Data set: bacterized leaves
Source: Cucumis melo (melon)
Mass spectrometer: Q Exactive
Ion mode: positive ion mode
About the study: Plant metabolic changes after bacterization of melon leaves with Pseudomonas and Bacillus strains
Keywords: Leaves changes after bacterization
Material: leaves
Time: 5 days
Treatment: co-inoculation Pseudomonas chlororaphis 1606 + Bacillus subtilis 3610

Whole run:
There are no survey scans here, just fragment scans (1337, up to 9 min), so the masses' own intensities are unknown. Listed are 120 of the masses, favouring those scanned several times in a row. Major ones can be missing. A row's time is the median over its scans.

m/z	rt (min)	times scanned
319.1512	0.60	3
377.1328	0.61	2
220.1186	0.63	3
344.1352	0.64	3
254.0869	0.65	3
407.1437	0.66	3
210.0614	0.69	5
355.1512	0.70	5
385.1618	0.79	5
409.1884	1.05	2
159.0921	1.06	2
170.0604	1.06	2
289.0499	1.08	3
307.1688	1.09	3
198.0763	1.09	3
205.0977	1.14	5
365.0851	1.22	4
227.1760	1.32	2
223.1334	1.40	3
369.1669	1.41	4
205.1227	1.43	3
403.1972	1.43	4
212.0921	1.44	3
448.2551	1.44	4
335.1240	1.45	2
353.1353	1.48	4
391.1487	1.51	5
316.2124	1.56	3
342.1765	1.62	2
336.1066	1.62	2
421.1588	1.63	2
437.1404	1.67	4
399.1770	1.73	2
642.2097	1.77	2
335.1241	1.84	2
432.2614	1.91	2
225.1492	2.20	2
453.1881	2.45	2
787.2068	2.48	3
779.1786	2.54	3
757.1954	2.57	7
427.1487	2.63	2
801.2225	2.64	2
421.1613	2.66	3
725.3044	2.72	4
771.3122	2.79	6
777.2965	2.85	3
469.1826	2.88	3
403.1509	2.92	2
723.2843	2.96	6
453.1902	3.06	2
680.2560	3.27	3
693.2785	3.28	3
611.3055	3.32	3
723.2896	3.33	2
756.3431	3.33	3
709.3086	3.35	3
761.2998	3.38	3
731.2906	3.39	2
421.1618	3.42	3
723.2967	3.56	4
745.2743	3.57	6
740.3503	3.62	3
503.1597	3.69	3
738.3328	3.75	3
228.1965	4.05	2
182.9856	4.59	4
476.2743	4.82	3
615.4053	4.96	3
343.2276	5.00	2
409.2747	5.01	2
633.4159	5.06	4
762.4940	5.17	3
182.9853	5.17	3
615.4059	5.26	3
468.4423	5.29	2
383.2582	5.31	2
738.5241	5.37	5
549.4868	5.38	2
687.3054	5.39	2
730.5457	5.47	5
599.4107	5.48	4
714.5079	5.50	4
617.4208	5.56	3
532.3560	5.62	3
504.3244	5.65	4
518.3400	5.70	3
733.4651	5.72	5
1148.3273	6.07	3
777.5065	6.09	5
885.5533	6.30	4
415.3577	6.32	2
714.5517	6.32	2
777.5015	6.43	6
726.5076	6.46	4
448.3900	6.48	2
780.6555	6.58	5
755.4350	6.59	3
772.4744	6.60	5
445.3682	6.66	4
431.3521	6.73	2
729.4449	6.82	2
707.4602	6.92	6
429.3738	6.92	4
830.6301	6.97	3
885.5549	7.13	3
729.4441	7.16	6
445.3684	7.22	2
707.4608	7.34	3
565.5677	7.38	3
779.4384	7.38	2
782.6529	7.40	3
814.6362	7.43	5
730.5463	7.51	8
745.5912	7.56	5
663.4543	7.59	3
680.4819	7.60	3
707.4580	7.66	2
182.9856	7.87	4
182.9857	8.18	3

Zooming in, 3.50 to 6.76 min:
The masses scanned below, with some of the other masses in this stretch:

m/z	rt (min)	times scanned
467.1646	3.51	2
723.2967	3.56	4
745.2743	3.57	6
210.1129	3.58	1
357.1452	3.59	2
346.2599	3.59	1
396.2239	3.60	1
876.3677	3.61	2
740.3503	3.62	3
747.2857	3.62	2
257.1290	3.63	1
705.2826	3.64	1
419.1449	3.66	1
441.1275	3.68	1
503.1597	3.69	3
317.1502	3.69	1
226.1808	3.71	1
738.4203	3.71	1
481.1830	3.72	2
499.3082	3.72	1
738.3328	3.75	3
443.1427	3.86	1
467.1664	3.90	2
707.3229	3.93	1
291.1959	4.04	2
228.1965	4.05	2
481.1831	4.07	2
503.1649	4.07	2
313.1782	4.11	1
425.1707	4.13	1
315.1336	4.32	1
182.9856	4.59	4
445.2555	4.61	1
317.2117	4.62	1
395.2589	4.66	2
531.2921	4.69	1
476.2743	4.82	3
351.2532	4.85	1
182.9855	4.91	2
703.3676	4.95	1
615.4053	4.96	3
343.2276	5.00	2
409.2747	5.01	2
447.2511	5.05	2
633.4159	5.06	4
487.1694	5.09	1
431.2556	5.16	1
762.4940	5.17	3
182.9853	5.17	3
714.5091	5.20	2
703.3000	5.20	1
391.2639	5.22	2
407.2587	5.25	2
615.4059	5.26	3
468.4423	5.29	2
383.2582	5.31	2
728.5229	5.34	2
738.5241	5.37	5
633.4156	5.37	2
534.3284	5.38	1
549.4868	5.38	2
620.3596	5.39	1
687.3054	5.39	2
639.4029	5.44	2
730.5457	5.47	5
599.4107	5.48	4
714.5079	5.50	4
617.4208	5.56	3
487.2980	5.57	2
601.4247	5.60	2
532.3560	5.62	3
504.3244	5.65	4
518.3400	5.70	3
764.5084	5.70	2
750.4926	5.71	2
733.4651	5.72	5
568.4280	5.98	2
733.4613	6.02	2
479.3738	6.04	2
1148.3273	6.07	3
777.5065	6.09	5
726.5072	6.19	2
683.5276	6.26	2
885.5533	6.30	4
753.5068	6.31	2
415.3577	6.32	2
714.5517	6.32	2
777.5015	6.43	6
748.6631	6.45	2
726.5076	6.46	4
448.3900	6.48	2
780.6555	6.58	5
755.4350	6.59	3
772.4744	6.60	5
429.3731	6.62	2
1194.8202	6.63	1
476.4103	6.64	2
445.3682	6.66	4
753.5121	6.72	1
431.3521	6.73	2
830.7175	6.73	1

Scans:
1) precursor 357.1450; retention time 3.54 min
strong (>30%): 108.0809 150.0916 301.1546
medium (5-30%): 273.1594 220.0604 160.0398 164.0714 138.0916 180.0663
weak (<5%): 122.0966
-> Tentative composition C19H21N2O5+. Estimated probability 0.51.
Fragment ions:
108.0809: C7H10N+
138.0916: C8H12NO+
150.0916: C9H12NO+
160.0398: C9H6NO2+ (loss of C10H15NO3)
164.0714: C9H10NO2+ (loss of C10H11NO3)
180.0663: C9H10NO3+ (loss of C10H11NO2)
220.0604: C11H10NO4+ (loss of C8H11NO)
273.1594: C16H21N2O2+ (loss of C3O3)
301.1546: C17H21N2O3+ (loss of C2O2)

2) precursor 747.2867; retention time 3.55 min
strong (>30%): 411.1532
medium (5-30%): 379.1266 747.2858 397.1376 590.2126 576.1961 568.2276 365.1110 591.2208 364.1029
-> Formula C31H47N4O15P ([M+H]+), rings plus double bonds: 11. No structure assigned.
Fragment ions:
364.1029: C17H18NO8+
576.1961: C23H35N3O12P+ (loss of C8H13NO3)
590.2126: C24H37N3O12P+ (loss of C7H11NO3)
747.2858: C31H48N4O15P+ precursor

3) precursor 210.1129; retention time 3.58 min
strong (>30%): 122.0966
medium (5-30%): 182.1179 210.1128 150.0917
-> C11H16NO3+; most likely C11H15NO3 as [M+H]+. No structure assigned. Estimated probability 1.00.
Fragment ions:
122.0966: C8H12N+ (loss of C3H4O3)
150.0917: C9H12NO+ (loss of C2H4O2)
182.1179: C10H16NO2+ (loss of CO)
210.1128: C11H16NO3+ precursor
Structure candidates for C11H15NO3 [M+H]+, most likely first:
methyl 2-(3-formyl-2,5-dimethylpyrrol-1-yl)propanoate, COC(=O)C(C)n1c(C)cc(C=O)c1C (0.11)
2-(5-formyl-2,4-dimethyl-1H-pyrrol-3-yl)ethyl acetate, CC(=O)OCCc1c(C)[nH]c(C=O)c1C (0.03)
not listed (0.86)

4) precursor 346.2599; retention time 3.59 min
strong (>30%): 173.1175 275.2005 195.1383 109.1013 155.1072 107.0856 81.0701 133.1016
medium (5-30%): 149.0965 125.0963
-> C18H36NO5+; most likely C18H32O5 as [M+NH4]+. No structure assigned. Estimated probability 0.98. Class: Fatty Acyls.
Fragment ions:
81.0701: C6H9+
107.0856: C8H11+
109.1013: C8H13+
125.0963: C8H13O+
133.1016: C10H13+
149.0965: C10H13O+
155.1072: C9H15O2+ (loss of C9H21NO3)
173.1175: C9H17O3+ (loss of C9H19NO2)
275.2005: C18H27O2+

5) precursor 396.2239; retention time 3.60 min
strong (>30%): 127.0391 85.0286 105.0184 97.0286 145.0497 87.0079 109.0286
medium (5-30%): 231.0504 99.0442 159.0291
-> C17H34NO9+; most likely C17H30O9 as [M+NH4]+. No structure assigned. Estimated probability 1.00. Class: Fatty Acyls.
Fragment ions:
85.0286: C4H5O2+
87.0079: C3H3O3+
97.0286: C5H5O2+
99.0442: C5H7O2+
105.0184: C3H5O4+
109.0286: C6H5O2+
127.0391: C6H7O3+
145.0497: C6H9O4+
159.0291: C6H7O5+
Structure candidates for C17H30O9 [M+NH4]+, most likely first:
CCCCCCCCOC1OC(COC(=O)CC(=O)O)C(O)C(O)C1O (in silico) (0.17)
not listed (0.83)

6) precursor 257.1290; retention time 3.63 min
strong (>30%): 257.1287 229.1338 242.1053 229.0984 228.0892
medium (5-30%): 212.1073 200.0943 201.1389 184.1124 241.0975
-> Composition C15H17N2O2+; not identified further. Estimated probability 1.00.
Fragment ions:
184.1124: C13H14N+ (loss of C2H3NO2)
200.0943: C12H12N2O+•
201.1389: C13H17N2+ (loss of C2O2)
212.1073: C14H14NO+ (loss of CH3NO)
228.0892: C13H12N2O2+•
229.0984: C13H13N2O2+ (loss of C2H4)
229.1338: C14H17N2O+ (loss of CO)
241.0975: C14H13N2O2+ (loss of CH4)
242.1053: C14H14N2O2+•
257.1287: C15H17N2O2+ precursor

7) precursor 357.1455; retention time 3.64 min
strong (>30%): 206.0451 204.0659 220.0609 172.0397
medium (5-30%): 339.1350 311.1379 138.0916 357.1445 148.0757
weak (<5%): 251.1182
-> Composition C19H21N2O5+; not identified further. Estimated probability 0.93.
Fragment ions:
138.0916: C8H12NO+
148.0757: C9H10NO+
172.0397: C10H6NO2+ (loss of C9H15NO3)
204.0659: C11H10NO3+ (loss of C8H11NO2)
206.0451: C10H8NO4+ (loss of C9H13NO)
220.0609: C11H10NO4+ (loss of C8H11NO)
251.1182: C16H15N2O+ (loss of C3H6O4)
339.1350: C19H19N2O4+ (loss of H2O)
357.1445: C19H21N2O5+ precursor

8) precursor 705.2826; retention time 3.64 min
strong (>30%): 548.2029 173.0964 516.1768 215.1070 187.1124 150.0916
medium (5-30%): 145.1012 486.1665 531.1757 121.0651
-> Ranked ion formulas (unconfirmed): C41H41N2O9+ 0.14. Low-mass fragments fit 150.0916 C9H12NO+, 145.1012 C11H13+, 121.0651 C8H9O+.

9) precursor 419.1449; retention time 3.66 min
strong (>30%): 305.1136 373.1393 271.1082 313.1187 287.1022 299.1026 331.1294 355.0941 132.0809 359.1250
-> Tentative composition C20H23N2O8+. Estimated probability 0.63.
Fragment ions:
132.0809: C9H10N+
271.1082: C15H15N2O3+ (loss of C5H8O5)
287.1022: C15H15N2O4+ (loss of C5H8O4)
299.1026: C16H15N2O4+ (loss of C4H8O4)
305.1136: C15H17N2O5+ (loss of C5H6O3)
313.1187: C17H17N2O4+ (loss of C3H6O4)
331.1294: C17H19N2O5+ (loss of C3H4O3)
355.0941: C18H15N2O6+
359.1250: C18H19N2O6+ (loss of C2H4O2)
373.1393: C19H21N2O6+ (loss of CH2O2)

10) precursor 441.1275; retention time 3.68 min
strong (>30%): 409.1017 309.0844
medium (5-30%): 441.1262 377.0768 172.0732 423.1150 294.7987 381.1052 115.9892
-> Ranked ion formulas (unconfirmed): C20H22N2NaO8+ 0.75. If right, neutral C20H22N2O8, [M+Na]+. If C20H22N2NaO8+: assigned ions: 423.1150 C20H20N2NaO7+, 409.1017 C19H18N2NaO7+, 381.1052 C18H18N2NaO6+, 309.0844 C15H14N2NaO4+, 172.0732 C9H11NNaO+. Neutral losses: CH4O to 409.1017, C5H8O4 to 309.0844.

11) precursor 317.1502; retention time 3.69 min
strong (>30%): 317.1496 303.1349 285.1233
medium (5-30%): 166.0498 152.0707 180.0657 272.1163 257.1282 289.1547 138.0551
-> C17H21N2O4+; most likely C17H20N2O4 as [M+H]+. No structure assigned. Estimated probability 0.73.
Fragment ions:
138.0551: C7H8NO2+ (loss of C10H13NO2)
152.0707: C8H10NO2+ (loss of C9H11NO2)
166.0498: C8H8NO3+ (loss of C9H13NO)
180.0657: C9H10NO3+ (loss of C8H11NO)
257.1282: C15H17N2O2+ (loss of C2H4O2)
272.1163: C15H16N2O3+•
285.1233: C16H17N2O3+ (loss of CH4O)
289.1547: C16H21N2O3+ (loss of CO)
303.1349: C16H19N2O4+ (loss of CH2)
317.1496: C17H21N2O4+ precursor

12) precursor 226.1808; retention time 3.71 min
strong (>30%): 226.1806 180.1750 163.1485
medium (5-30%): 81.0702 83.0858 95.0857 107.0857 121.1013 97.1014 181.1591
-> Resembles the [M+H-H2O]+ spectrum of Brassylic acid (O=C(O)CCCCCCCCCCCC(=O)O, m/z 227.1642); the precursor differs by +HN -O. Ion formula C13H24NO2+. The scaffold is a hypothesis.
Fragment ions:
81.0702: C6H9+ (loss of C7H15NO2)
83.0858: C6H11+ (loss of C7H13NO2)
95.0857: C7H11+ (loss of C6H13NO2)
97.1014: C7H13+ (loss of C6H11NO2)
107.0857: C8H11+ (loss of C5H13NO2)
121.1013: C9H13+ (loss of C4H11NO2)
163.1485: C12H19+ (loss of CH5NO2)
180.1750: C12H22N+ (loss of CH2O2)
181.1591: C12H21O+ (loss of CH3NO)
226.1806: C13H24NO2+ precursor

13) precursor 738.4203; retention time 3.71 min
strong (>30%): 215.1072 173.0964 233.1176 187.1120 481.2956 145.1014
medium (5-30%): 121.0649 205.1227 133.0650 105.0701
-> Ranked ion formulas (unconfirmed): C35H65NO13P+ 0.22. Low-mass fragments fit 145.1014 C11H13+, 121.0649 C8H9O+, 105.0701 C8H9+.

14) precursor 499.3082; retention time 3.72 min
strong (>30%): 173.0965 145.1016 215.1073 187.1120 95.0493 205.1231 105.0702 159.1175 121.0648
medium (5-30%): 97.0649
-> Ranked ion formulas (unconfirmed): C30H43O6+ 0.22. Low-mass fragments fit 159.1175 C12H15+, 145.1016 C11H13+, 121.0648 C8H9O+, 105.0702 C8H9+, 97.0649 C6H9O+, 95.0493 C6H7O+.

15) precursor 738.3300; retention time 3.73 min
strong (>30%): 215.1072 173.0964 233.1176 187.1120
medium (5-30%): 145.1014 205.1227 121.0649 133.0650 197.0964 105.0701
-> Ranked ion formulas (unconfirmed): C43H48NO10+ 0.19; C31H52N3O17+ 0.14. Low-mass fragments fit 145.1014 C11H13+, 121.0649 C8H9O+, 105.0701 C8H9+.

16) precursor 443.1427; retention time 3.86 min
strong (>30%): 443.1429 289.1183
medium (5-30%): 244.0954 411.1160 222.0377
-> Ranked ion formulas (unconfirmed): C20H24N2NaO8+ 0.30.

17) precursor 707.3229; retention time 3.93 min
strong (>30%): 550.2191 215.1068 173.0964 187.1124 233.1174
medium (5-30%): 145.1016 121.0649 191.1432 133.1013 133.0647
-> Ranked ion formulas (unconfirmed): C43H47O9+ 0.42. Low-mass fragments fit 145.1016 C11H13+, 133.1013 C10H13+, 121.0649 C8H9O+.

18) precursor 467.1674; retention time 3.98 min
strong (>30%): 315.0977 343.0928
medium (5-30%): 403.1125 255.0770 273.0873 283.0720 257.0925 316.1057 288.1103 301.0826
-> Unknown.

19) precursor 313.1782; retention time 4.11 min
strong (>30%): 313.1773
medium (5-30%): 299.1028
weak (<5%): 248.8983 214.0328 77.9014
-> Composition C18H26NaO3+; not identified further. Another ion of the same compound would help confirm this.

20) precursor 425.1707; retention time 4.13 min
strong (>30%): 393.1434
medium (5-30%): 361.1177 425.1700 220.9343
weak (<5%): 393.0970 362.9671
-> Ranked ion formulas (unconfirmed): C23H25N2O6+ 0.14. Neutral losses: CH4O to 393.1434.

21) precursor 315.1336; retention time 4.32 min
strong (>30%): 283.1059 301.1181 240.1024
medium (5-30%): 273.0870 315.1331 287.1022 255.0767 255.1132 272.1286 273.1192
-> Tentative composition C17H19N2O4+. Estimated probability 0.60.
Fragment ions:
240.1024: C15H14NO2+ (loss of C2H5NO2)
255.0767: C14H11N2O3+ (loss of C3H8O)
255.1132: C15H15N2O2+ (loss of C2H4O2)
272.1286: C16H18NO3+ (loss of HNCO)
273.0870: C14H13N2O4+ (loss of C3H6)
287.1022: C15H15N2O4+ (loss of C2H4)
301.1181: C16H17N2O4+ (loss of CH2)
315.1331: C17H19N2O4+ precursor

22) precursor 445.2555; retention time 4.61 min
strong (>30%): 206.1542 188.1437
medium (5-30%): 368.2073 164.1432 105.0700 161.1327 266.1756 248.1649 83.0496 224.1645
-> Ranked ion formulas (unconfirmed): C21H37N2O8+ 0.45. Low-mass fragments fit 164.1432 C11H18N+, 161.1327 C12H17+, 105.0700 C8H9+, 83.0496 C5H7O+.

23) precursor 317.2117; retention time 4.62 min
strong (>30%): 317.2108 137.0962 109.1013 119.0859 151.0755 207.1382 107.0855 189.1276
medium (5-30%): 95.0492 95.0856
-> C20H29O3+; most likely C20H28O3 as [M+H]+. No structure assigned. Estimated probability 0.78.
Fragment ions:
95.0492: C6H7O+
95.0856: C7H11+
107.0855: C8H11+
109.1013: C8H13+
119.0859: C9H11+ (loss of C11H18O3)
137.0962: C9H13O+ (loss of C11H16O2)
151.0755: C9H11O2+ (loss of C11H18O)
189.1276: C13H17O+ (loss of C7H12O2)
207.1382: C13H19O2+ (loss of C7H10O)
317.2108: C20H29O3+ precursor
Structure candidates for C20H28O3 [M+H]+, most likely first:
hydroxyretinoate, CC(C=CC1=C(C)C(O)CCC1(C)C)=CC=CC(C)=CC(=O)O (0.18)
CC(C=CC1=C(C)C(=O)C(O)CC1(C)C)=CC=CC(C)=CCO (0.07)
CC(C=CC=C(C)C=CC(=O)C1(C)CC(O)CC1(C)C)=CC=O (0.05)
CC(C=CC=C(C)C=CC12OC1(C)CC(O)CC2(C)C)=CC=O (in silico) (0.03)
not listed (0.67)

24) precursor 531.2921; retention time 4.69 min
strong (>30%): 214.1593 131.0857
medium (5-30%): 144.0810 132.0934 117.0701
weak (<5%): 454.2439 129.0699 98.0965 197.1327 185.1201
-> Ranked ion formulas (unconfirmed): C25H43N2O10+ 0.64. If C25H43N2O10+: fragment formulas: 454.2439 C23H36NO8+, 214.1593 C15H20N+, 144.0810 C10H10N+, 131.0857 C10H11+, 129.0699 C10H9+, 117.0701 C9H9+, 98.0965 C6H12N+.

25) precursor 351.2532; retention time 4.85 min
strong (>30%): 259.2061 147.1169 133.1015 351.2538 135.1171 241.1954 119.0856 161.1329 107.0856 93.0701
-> C21H35O4+; most likely C21H34O4 as [M+H]+. No structure assigned. Estimated probability 0.93.
Fragment ions:
93.0701: C7H9+
107.0856: C8H11+
119.0856: C9H11+
133.1015: C10H13+
135.1171: C10H15+
147.1169: C11H15+
161.1329: C12H17+ (loss of C9H18O4)
241.1954: C18H25+
259.2061: C18H27O+ (loss of C3H8O3)
351.2538: C21H35O4+ precursor

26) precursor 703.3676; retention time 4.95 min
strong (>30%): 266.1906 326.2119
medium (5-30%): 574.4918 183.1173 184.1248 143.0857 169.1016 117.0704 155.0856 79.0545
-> Low-mass fragments fit 169.1016 C13H13+, 155.0856 C12H11+, 143.0857 C11H11+, 117.0704 C9H9+, 79.0545 C6H7+.

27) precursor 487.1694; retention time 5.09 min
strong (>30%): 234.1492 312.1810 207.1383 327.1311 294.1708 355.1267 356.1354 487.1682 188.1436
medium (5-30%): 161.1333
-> Ranked ion formulas (unconfirmed): C22H28N2NaO9+ 0.14. Neutral losses: C5H8O4 to 355.1267. Low-mass fragments fit 161.1333 C12H17+.

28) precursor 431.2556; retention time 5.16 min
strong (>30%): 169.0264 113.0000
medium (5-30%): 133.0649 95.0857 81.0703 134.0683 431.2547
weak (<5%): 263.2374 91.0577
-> Tentative composition C22H40O6P+. Another ion of the same compound would help confirm this. Estimated probability 0.78.
Fragment ions:
81.0703: C6H9+
95.0857: C7H11+
113.0000: CH6O4P+
133.0649: C9H9O+
169.0264: C4H10O5P+
431.2547: C22H40O6P+ precursor

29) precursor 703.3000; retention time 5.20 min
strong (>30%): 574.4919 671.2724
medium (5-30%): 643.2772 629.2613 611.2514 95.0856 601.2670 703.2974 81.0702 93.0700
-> Neutral losses: CH4O to 671.2724, C2H4O2 to 643.2772. Low-mass fragments fit 95.0856 C7H11+, 93.0700 C7H9+, 81.0702 C6H9+.

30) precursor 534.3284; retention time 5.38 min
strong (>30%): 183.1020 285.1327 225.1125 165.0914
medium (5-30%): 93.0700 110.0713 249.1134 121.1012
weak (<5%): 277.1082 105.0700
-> C26H48NO10+; most likely C26H44O10 as [M+NH4]+. No structure assigned. Estimated probability 0.89.
Fragment ions:
93.0700: C7H9+
105.0700: C8H9+
121.1012: C9H13+
165.0914: C10H13O2+
183.1020: C10H15O3+
225.1125: C12H17O4+
249.1134: C14H17O4+
277.1082: C15H17O5+
285.1327: C14H21O6+

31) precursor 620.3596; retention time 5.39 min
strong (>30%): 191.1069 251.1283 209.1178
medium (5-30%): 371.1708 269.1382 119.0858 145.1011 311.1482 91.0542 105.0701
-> Ranked ion formulas (unconfirmed): C37H50NO7+ 0.58. If C37H50NO7+: fragments: 311.1482 C16H23O6+, 269.1382 C14H21O5+, 251.1283 C14H19O4+, 209.1178 C12H17O3+, 191.1069 C12H15O2+, 145.1011 C11H13+, 119.0858 C9H11+, 105.0701 C8H9+, 91.0542 C7H7+.

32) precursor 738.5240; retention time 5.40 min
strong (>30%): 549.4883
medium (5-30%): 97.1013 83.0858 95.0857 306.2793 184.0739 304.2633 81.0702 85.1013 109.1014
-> Ranked ion formulas (unconfirmed): C45H73NO5P+ 0.08. Low-mass fragments fit 109.1014 C8H13+, 97.1013 C7H13+, 95.0857 C7H11+, 85.1013 C6H13+, 83.0858 C6H11+, 81.0702 C6H9+.

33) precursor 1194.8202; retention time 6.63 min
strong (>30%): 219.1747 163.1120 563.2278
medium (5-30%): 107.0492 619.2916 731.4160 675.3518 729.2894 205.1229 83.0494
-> Likely Antioxidant 1010, CC(C)(C)c1cc(CCC(=O)OCC(COC(=O)CCc2cc(C(C)(C)C)c(O)c(C(C)(C)C)c2)(COC(=O)CCc2cc(C(C)(C)C)c(O)c(C(C)(C)C)c2)COC(=O)CCc2cc(C(C)(C)C)c(O)c(C(C)(C)C)c2)cc(C(C)(C)C)c1O (C73H108O12, [M+NH4]+). Estimated probability 0.85.
Fragment ions:
83.0494: C5H7O+
107.0492: C7H7O+ hydroxybenzyl
163.1120: C11H15O+
205.1229: C13H17O2+
219.1747: C15H23O+ (*Cc1cc(C(C)(C)C)c(O)c(C(C)(C)C)c1)
675.3518: C40H51O9+
729.2894: C41H45O12+
731.4160: C44H59O9+
Structure candidates for C73H108O12 [M+NH4]+, most likely first:
Antioxidant 1010, CC(C)(C)c1cc(CCC(=O)OCC(COC(=O)CCc2cc(C(C)(C)C)c(O)c(C(C)(C)C)c2)(COC(=O)CCc2cc(C(C)(C)C)c(O)c(C(C)(C)C)c2)COC(=O)CCc2cc(C(C)(C)C)c(O)c(C(C)(C)C)c2)cc(C(C)(C)C)c1O (0.85)
not listed (0.15)

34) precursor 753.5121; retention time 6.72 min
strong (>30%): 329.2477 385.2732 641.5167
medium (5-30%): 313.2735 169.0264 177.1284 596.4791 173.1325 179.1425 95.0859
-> Low-mass fragments fit 173.1325 C13H17+, 95.0859 C7H11+.

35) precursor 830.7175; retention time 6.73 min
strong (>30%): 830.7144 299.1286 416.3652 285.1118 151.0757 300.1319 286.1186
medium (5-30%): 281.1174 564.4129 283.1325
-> Not annotated.

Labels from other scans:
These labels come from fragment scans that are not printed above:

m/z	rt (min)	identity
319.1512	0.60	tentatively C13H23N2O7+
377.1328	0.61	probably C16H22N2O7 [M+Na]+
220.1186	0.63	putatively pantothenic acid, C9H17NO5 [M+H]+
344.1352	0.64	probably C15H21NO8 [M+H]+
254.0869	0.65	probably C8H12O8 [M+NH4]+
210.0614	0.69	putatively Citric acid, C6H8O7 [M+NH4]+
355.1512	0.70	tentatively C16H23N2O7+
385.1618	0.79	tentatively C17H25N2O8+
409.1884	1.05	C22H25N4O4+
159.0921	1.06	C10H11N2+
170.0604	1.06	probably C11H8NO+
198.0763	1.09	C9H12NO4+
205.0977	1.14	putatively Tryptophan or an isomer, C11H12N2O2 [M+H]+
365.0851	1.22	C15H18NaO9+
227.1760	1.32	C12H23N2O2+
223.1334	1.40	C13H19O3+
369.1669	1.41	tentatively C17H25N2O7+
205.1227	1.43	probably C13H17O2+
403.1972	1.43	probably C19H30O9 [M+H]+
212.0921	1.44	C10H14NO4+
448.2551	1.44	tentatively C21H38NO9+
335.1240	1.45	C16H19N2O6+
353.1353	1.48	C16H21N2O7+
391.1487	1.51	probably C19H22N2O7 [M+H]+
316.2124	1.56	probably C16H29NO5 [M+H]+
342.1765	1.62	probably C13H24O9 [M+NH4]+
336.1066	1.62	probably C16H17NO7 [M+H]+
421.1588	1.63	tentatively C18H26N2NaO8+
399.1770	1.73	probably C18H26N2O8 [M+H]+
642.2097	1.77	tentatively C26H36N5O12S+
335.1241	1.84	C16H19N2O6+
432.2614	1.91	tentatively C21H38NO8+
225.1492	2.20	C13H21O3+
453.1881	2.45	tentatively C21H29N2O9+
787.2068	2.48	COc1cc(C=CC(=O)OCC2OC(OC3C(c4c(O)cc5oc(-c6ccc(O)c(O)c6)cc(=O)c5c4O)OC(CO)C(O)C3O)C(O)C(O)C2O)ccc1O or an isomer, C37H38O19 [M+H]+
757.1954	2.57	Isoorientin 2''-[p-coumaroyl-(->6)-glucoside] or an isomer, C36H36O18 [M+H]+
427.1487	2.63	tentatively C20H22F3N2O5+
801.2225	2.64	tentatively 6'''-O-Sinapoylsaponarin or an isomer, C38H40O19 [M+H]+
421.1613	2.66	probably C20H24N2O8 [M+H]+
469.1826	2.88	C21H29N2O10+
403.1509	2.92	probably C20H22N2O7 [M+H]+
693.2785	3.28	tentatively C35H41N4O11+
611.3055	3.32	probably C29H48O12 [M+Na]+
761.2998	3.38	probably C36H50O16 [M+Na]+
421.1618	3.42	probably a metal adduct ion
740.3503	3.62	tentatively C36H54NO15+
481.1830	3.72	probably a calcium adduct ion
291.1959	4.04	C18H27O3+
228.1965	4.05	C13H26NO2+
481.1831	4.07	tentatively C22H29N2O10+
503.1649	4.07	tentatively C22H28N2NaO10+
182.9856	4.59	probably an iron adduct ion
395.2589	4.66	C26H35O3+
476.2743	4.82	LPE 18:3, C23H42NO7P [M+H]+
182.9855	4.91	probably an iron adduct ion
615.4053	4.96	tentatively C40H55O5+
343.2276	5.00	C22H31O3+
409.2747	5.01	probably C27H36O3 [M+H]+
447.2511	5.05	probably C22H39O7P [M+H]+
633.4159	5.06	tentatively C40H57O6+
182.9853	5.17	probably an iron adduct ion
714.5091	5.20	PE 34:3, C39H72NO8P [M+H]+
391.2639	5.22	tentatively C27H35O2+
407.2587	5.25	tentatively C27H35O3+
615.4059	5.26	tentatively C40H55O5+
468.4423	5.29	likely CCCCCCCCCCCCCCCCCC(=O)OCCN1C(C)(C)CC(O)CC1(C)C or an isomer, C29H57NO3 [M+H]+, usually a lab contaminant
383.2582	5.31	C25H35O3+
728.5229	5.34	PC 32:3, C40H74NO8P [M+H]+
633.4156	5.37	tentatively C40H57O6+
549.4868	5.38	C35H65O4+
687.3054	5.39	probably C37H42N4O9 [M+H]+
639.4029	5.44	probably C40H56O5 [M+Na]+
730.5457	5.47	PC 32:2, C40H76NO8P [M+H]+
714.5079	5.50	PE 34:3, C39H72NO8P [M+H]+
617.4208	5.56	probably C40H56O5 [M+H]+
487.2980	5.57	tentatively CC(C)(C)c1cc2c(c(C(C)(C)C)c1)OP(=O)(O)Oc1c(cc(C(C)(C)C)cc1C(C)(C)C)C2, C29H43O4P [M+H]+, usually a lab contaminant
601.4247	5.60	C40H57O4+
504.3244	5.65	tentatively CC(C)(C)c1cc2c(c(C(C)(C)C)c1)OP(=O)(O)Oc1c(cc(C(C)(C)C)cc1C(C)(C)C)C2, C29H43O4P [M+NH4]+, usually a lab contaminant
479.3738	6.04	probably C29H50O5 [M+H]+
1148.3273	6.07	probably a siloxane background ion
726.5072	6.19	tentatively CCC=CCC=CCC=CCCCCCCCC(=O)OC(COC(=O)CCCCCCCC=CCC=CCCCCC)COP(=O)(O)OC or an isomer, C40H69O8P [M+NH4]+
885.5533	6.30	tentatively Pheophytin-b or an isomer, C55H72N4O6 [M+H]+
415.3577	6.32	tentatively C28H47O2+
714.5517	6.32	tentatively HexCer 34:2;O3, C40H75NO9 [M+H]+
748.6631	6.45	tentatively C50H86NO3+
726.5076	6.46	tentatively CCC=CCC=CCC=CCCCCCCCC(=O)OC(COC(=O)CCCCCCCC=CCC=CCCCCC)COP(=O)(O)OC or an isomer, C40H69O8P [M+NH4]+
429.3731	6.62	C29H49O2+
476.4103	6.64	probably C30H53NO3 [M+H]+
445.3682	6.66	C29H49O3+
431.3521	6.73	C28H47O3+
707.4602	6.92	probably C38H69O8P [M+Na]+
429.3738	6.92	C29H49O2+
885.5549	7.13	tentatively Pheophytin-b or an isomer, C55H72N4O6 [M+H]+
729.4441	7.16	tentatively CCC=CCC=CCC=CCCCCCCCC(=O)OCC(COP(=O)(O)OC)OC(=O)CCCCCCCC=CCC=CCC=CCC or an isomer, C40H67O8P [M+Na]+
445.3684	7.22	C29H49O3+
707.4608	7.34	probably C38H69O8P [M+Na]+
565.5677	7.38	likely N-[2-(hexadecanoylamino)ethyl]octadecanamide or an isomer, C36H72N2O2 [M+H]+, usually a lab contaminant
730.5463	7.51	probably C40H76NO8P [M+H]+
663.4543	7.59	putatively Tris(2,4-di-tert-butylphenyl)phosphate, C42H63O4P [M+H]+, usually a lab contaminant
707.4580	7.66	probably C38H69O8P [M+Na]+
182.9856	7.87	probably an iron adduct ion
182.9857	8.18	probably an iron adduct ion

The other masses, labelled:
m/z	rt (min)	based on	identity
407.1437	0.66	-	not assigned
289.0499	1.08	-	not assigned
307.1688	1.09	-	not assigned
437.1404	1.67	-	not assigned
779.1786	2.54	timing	probably [M+Na]+ of the molecule that gives 757.1954 (C36H36O18)
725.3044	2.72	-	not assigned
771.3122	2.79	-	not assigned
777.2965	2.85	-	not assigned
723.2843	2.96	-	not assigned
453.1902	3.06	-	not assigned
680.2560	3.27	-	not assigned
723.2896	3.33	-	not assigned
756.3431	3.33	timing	probably [M+NH4]+ of the molecule that gives 761.2998 (C36H50O16)
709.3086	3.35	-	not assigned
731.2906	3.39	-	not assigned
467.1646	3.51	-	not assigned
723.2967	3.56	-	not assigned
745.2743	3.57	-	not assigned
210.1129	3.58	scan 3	probably C11H15NO3 [M+H]+
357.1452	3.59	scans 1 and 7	tentatively C19H21N2O5+
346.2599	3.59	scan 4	probably C18H32O5 [M+NH4]+
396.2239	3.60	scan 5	probably C17H30O9 [M+NH4]+
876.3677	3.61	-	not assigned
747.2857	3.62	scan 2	probably C31H47N4O15P [M+H]+
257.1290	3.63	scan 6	C15H17N2O2+
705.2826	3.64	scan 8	not assigned
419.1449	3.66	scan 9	tentatively C20H23N2O8+
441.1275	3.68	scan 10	not assigned
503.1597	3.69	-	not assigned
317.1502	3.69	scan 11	probably C17H20N2O4 [M+H]+
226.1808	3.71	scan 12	C13H24NO2+
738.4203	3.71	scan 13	not assigned
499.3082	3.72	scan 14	not assigned
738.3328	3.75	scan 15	not assigned
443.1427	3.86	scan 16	not assigned
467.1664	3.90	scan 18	not assigned
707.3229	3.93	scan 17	not assigned
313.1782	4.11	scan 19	probably C18H26NaO3+
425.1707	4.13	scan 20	not assigned
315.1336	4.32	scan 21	tentatively C17H19N2O4+
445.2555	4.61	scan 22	not assigned
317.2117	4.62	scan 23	probably C20H28O3 [M+H]+
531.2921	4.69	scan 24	not assigned
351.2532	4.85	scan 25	probably C21H34O4 [M+H]+
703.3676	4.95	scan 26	not assigned
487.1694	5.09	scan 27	not assigned
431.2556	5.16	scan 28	tentatively C22H40O6P+
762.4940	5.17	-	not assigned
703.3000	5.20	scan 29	not assigned
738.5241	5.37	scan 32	not assigned
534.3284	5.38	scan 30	probably C26H44O10 [M+NH4]+
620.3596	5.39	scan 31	not assigned
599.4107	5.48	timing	probably [M+H-H2O]+ of the molecule that gives 617.4208 (C40H56O5)
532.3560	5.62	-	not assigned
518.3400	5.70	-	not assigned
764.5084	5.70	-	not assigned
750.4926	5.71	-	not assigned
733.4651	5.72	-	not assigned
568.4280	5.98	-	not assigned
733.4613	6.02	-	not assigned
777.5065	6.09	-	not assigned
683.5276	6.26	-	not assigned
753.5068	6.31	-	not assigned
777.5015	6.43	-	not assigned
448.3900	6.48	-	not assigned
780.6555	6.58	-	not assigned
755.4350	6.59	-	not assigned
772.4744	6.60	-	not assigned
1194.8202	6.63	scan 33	likely Antioxidant 1010, C73H108O12 [M+NH4]+, usually a lab contaminant
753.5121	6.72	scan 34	not assigned
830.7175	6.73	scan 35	not assigned
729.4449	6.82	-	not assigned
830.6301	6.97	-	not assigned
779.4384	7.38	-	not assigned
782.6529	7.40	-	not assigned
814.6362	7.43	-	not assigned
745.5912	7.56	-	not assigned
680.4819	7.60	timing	probably [M+NH4]+ of the molecule that gives 663.4543 (putatively Tris(2,4-di-tert-butylphenyl)phosphate), usually a lab contaminant

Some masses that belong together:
- At 2.57 min, 2 masses probably come from one molecule, Isoorientin 2''-[p-coumaroyl-(->6)-glucoside] or an isomer (C36H36O18): 757.1954 [M+H]+ and 779.1786 [M+Na]+.
- At 3.38 min, 2 masses probably come from one molecule, C36H50O16: 761.2998 [M+Na]+ and 756.3431 [M+NH4]+.
- At 5.56 min, 2 masses probably come from one molecule, C40H56O5: 617.4208 [M+H]+ and 599.4107 [M+H-H2O]+.
- At 7.59 min, 2 masses probably come from one molecule, putatively Tris(2,4-di-tert-butylphenyl)phosphate (C42H63O4P), usually a lab contaminant: 663.4543 [M+H]+ and 680.4819 [M+NH4]+.